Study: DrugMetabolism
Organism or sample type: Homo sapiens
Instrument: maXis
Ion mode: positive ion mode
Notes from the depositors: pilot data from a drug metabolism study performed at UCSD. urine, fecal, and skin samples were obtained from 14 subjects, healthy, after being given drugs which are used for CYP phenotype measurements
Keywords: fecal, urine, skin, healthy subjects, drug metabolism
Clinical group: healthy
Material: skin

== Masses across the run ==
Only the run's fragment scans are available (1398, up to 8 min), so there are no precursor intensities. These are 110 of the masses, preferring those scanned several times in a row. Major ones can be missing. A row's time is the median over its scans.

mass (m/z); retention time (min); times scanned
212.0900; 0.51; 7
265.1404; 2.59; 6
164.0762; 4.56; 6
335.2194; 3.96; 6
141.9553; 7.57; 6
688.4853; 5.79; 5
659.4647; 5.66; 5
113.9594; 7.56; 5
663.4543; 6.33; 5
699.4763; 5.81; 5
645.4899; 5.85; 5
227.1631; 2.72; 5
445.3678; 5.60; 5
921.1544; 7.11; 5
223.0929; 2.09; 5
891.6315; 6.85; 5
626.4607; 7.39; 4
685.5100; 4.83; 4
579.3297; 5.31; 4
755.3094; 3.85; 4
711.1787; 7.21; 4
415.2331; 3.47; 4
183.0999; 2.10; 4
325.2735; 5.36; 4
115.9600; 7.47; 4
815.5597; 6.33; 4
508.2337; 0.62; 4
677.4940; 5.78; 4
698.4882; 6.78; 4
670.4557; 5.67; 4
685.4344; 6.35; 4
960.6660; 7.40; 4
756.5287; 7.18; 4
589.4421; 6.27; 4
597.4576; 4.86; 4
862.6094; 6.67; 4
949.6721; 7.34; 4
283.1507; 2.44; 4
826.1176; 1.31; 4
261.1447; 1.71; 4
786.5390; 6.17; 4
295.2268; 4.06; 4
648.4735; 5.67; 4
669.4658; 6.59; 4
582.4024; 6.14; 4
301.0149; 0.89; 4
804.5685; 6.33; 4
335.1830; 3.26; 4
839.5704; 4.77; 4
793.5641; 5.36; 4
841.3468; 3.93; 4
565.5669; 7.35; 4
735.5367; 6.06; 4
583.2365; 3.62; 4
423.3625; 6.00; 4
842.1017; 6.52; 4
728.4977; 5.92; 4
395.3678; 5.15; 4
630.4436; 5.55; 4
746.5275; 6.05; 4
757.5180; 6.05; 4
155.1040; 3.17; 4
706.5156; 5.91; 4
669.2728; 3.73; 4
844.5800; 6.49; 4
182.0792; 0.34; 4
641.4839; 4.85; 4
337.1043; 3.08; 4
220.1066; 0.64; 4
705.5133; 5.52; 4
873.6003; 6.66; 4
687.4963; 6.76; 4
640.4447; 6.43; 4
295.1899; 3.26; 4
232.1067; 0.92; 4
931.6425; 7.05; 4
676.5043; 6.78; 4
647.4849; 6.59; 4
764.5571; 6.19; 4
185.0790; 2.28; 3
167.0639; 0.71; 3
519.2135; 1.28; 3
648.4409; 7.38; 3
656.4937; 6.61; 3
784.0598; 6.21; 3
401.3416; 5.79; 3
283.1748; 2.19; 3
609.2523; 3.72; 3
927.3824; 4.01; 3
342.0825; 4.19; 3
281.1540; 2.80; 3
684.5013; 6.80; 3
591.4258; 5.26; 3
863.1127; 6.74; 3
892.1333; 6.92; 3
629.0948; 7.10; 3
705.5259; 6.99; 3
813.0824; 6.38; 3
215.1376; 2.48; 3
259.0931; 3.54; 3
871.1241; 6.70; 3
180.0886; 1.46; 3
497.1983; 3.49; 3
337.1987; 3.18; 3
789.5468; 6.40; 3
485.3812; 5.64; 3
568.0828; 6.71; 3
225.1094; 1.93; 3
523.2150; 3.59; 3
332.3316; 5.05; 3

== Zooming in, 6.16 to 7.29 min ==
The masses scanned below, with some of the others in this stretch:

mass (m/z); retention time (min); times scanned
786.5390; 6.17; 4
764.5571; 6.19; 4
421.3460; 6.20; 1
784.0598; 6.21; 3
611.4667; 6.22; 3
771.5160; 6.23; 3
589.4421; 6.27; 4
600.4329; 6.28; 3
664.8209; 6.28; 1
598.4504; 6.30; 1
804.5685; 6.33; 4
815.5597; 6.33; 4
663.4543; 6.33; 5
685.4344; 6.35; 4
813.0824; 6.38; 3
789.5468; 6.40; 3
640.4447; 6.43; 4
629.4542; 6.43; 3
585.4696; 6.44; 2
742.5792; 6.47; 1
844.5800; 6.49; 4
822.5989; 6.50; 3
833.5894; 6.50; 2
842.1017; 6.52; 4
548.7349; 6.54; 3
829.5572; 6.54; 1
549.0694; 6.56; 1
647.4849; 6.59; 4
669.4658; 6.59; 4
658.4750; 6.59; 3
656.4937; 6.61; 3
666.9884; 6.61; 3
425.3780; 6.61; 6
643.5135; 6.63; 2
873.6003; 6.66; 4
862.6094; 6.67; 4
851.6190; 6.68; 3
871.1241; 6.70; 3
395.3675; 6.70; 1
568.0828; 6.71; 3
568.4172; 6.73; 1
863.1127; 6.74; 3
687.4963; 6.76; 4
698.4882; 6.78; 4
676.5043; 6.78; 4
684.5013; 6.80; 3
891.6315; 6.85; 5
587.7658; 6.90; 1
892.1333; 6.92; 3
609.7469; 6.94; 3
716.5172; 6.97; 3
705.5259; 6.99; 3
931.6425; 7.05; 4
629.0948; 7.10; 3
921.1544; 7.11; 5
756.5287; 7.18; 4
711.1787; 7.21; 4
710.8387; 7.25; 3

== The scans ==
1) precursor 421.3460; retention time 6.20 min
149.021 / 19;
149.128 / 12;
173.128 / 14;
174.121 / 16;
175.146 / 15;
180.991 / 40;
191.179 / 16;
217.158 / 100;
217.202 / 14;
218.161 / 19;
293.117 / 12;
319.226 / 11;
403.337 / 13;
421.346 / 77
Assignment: Ion formula probably C30H45O+.

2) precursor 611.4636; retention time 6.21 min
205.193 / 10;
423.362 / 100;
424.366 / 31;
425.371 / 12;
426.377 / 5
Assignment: C39H63O5+; most likely C39H62O5 as [M+H]+. No structure assigned. This scan alone may not settle the call.
Peak formulas, by exact mass: 205.193 C15H25+; 423.362 C30H47O+ (C9H16O4 lost)

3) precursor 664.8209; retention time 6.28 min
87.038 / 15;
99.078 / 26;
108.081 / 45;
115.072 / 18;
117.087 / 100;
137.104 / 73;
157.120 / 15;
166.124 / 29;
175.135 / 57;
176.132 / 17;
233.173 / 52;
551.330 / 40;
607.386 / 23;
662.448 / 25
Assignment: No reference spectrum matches. No confident formula. Small ions: 108.081 C7H10N+.

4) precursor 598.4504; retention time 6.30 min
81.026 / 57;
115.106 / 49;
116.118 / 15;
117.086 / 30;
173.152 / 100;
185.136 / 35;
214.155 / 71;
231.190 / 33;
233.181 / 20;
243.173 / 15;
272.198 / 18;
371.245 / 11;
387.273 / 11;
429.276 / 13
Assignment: Ion formula probably C30H64NO10+. This scan alone may not settle the call. Much of the strong signal is not assigned to this ion.

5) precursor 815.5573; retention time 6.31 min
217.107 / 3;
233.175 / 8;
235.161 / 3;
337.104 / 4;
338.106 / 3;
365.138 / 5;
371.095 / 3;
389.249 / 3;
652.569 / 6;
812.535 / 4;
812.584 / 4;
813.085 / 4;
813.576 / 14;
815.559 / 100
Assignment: Composition C46H81NaO8P+; not identified further. Another ion of the same compound would help confirm this.

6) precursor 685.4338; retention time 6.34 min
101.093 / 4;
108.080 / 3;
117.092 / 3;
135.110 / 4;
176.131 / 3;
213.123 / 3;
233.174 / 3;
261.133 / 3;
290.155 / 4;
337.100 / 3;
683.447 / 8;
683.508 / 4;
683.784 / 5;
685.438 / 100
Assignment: Composition C42H63NaO4P+; not identified further. Another ion of the same compound would help confirm this.

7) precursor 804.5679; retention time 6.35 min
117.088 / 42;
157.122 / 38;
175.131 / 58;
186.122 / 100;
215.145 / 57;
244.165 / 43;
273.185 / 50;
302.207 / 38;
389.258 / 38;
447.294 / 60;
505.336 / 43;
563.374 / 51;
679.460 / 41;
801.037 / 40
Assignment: Ion formula probably C45H79N3O7P+. Another ion of the same compound would help confirm this.
Peak formulas, by exact mass: 157.122 C9H17O2+; 186.122 C8H16N3O2+; 244.165 C11H22N3O3+; 273.185 C18H25O2+; 302.207 C14H28N3O4+; 447.294 C22H44N2O5P+; 505.336 C25H50N2O6P+; 679.460 C39H68O7P+ (C6H11N3 lost)

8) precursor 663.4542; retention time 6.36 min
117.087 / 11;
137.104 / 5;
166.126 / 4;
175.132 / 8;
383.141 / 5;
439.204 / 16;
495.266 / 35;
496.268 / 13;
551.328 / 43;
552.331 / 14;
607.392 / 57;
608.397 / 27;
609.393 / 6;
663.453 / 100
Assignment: Neutral formula C42H63O4P ([M+H]+); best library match Tris(2,4-di-tert-butylphenyl)phosphate, SMILES CC(C)(C)c1ccc(OP(=O)(Oc2ccc(C(C)(C)C)cc2C(C)(C)C)Oc2ccc(C(C)(C)C)cc2C(C)(C)C)c(C(C)(C)C)c1. Compound class: Organic acids and derivatives / Organic phosphoric acids and derivatives.
Peak formulas, by exact mass: 383.141 C22H24O4P+; 439.204 C26H32O4P+; 495.266 C30H40O4P+ (C12H24 lost); 551.328 C34H48O4P+ (C8H16 lost); 607.392 C38H56O4P+ (C4H8 lost); 663.453 C42H64O4P+ precursor

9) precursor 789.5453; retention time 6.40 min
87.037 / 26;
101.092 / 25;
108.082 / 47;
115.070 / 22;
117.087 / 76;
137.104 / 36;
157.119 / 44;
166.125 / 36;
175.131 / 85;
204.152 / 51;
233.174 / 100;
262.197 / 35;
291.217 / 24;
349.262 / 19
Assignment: Ion formula probably C46H78O8P+. Another ion of the same compound would help confirm this. Much of the strong signal is not assigned to this ion.

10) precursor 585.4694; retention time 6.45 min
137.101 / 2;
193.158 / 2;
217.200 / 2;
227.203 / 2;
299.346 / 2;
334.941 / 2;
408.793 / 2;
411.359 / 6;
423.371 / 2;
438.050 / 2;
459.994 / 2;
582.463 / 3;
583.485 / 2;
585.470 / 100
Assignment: Composition C32H66NaO7+; not identified further. Another ion of the same compound would help confirm this.

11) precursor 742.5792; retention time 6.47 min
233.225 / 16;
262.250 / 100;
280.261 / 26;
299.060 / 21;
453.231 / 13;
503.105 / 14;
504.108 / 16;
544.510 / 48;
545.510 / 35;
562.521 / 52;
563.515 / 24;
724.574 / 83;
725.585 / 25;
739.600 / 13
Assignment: Probably HexCer 36:2;O3, C42H79NO9, as [M+H]+.
Peak formulas, by exact mass: 233.225 C17H29+; 262.250 C18H32N+; 280.261 C18H34NO+; 544.510 C36H66NO2+ (C6H14O7 lost); 562.521 C36H68NO3+ (C6H12O6 lost); 563.515 C40H67O+; 724.574 C42H78NO8+ (H2O lost)

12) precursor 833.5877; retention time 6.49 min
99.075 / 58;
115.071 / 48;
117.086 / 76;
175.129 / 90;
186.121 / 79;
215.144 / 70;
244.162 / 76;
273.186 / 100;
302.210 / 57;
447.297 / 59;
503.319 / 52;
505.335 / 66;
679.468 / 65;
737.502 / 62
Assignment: Ion formula probably C48H83NO8P+. The selected precursor is its M+1 isotope peak.

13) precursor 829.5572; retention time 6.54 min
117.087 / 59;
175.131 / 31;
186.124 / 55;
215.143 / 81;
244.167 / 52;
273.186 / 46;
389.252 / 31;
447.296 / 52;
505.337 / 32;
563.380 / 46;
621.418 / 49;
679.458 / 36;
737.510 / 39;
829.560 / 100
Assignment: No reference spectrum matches. No confident formula.

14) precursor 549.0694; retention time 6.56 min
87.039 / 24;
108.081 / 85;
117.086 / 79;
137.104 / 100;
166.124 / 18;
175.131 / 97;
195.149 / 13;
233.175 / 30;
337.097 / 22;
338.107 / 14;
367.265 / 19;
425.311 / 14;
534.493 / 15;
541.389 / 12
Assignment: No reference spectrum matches. No confident formula. Small ions: 108.081 C7H10N+.

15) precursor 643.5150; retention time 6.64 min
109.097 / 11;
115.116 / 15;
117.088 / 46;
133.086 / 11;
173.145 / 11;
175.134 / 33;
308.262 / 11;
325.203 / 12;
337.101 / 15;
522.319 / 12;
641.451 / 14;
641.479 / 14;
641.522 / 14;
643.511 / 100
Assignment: Ion formula probably C36H69N2O7+. The selected precursor is its M+2 isotope peak.

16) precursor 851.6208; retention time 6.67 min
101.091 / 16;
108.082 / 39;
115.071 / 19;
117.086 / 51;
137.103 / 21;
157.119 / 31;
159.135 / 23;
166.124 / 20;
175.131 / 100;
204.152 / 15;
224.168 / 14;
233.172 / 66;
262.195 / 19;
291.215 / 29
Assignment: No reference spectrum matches. No confident formula. Small ions: 166.124 C10H16NO+, 108.082 C7H10N+.

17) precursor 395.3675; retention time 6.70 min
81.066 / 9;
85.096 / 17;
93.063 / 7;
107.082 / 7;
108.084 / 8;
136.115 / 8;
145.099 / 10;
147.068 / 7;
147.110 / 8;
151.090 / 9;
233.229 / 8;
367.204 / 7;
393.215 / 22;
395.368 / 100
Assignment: Ion formula probably C29H47+. This scan alone may not settle the call.

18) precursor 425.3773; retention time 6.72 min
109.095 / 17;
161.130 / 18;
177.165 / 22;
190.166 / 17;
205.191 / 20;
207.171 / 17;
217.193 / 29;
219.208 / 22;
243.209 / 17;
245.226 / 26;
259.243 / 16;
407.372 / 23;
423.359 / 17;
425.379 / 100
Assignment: Composition C30H49O+; not identified further.

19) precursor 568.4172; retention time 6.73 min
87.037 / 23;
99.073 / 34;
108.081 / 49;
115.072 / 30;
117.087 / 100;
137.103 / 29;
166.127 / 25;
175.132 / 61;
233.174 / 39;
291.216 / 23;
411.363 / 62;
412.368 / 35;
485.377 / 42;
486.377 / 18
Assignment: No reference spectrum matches. No confident formula. Small ions: 108.081 C7H10N+.

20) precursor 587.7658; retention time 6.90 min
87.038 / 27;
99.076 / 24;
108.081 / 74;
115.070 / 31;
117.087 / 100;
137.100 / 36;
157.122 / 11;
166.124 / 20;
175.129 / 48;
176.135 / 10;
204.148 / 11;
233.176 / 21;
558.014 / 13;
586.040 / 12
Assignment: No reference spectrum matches. No confident formula. Small ions: 166.124 C10H16NO+, 108.081 C7H10N+.

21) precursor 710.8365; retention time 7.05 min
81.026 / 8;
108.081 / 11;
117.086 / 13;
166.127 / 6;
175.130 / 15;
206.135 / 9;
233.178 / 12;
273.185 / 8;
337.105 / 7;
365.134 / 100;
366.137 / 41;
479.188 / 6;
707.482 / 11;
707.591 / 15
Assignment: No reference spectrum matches. No confident formula. Small ions: 108.081 C7H10N+.

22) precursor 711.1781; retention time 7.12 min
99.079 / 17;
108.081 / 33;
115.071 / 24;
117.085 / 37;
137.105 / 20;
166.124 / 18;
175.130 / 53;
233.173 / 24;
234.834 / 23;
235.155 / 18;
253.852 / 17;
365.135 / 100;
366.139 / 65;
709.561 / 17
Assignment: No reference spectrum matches. No confident formula. Small ions: 108.081 C7H10N+.

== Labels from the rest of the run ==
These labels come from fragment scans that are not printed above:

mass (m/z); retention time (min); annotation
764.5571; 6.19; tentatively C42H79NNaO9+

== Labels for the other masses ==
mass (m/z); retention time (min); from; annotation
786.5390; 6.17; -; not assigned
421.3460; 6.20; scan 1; tentatively C30H45O+
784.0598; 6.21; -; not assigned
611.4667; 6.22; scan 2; probably C39H62O5 [M+H]+
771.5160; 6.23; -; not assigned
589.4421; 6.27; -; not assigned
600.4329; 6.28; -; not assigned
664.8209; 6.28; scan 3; not assigned
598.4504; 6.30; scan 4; tentatively C30H64NO10+ (the spectrum may be mixed)
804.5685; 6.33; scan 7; tentatively C45H79N3O7P+
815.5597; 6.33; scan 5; probably C46H81NaO8P+
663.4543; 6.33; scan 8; putatively Tris(2,4-di-tert-butylphenyl)phosphate, C42H63O4P [M+H]+, usually a lab contaminant
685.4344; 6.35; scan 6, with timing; probably [M+Na]+ of the molecule that gives 663.4543 (putatively Tris(2,4-di-tert-butylphenyl)phosphate), usually a lab contaminant
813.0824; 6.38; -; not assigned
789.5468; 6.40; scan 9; tentatively C46H78O8P+ (the spectrum may be mixed)
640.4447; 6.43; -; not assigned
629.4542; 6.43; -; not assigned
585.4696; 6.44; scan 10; probably C32H66NaO7+
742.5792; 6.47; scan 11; likely HexCer 36:2;O3, C42H79NO9 [M+H]+
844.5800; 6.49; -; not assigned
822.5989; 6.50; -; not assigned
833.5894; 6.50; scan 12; perhaps an isotope peak of C48H83NO8P+
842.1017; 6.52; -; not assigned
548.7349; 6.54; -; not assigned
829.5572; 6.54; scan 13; not assigned
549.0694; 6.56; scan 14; not assigned
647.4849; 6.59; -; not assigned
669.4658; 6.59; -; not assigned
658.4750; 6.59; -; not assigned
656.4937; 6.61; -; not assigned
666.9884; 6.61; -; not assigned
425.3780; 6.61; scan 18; probably C30H49O+
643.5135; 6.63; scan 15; perhaps an isotope peak of C36H69N2O7+
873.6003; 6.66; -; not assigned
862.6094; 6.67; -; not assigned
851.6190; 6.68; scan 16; not assigned
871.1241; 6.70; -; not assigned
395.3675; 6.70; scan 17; tentatively C29H47+
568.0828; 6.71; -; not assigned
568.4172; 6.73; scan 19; not assigned
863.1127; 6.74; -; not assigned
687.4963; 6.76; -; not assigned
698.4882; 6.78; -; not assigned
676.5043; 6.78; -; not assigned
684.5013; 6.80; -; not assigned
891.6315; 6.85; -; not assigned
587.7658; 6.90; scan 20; not assigned
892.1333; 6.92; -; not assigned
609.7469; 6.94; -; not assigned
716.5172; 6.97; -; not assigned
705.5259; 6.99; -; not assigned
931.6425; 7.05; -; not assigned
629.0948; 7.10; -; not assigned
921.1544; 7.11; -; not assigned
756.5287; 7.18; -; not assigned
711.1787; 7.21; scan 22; not assigned
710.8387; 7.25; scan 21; not assigned

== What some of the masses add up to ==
- At 6.33 min, 2 masses probably come from one molecule, putatively Tris(2,4-di-tert-butylphenyl)phosphate (C42H63O4P), usually a lab contaminant: 663.4543 [M+H]+ and 685.4344 [M+Na]+.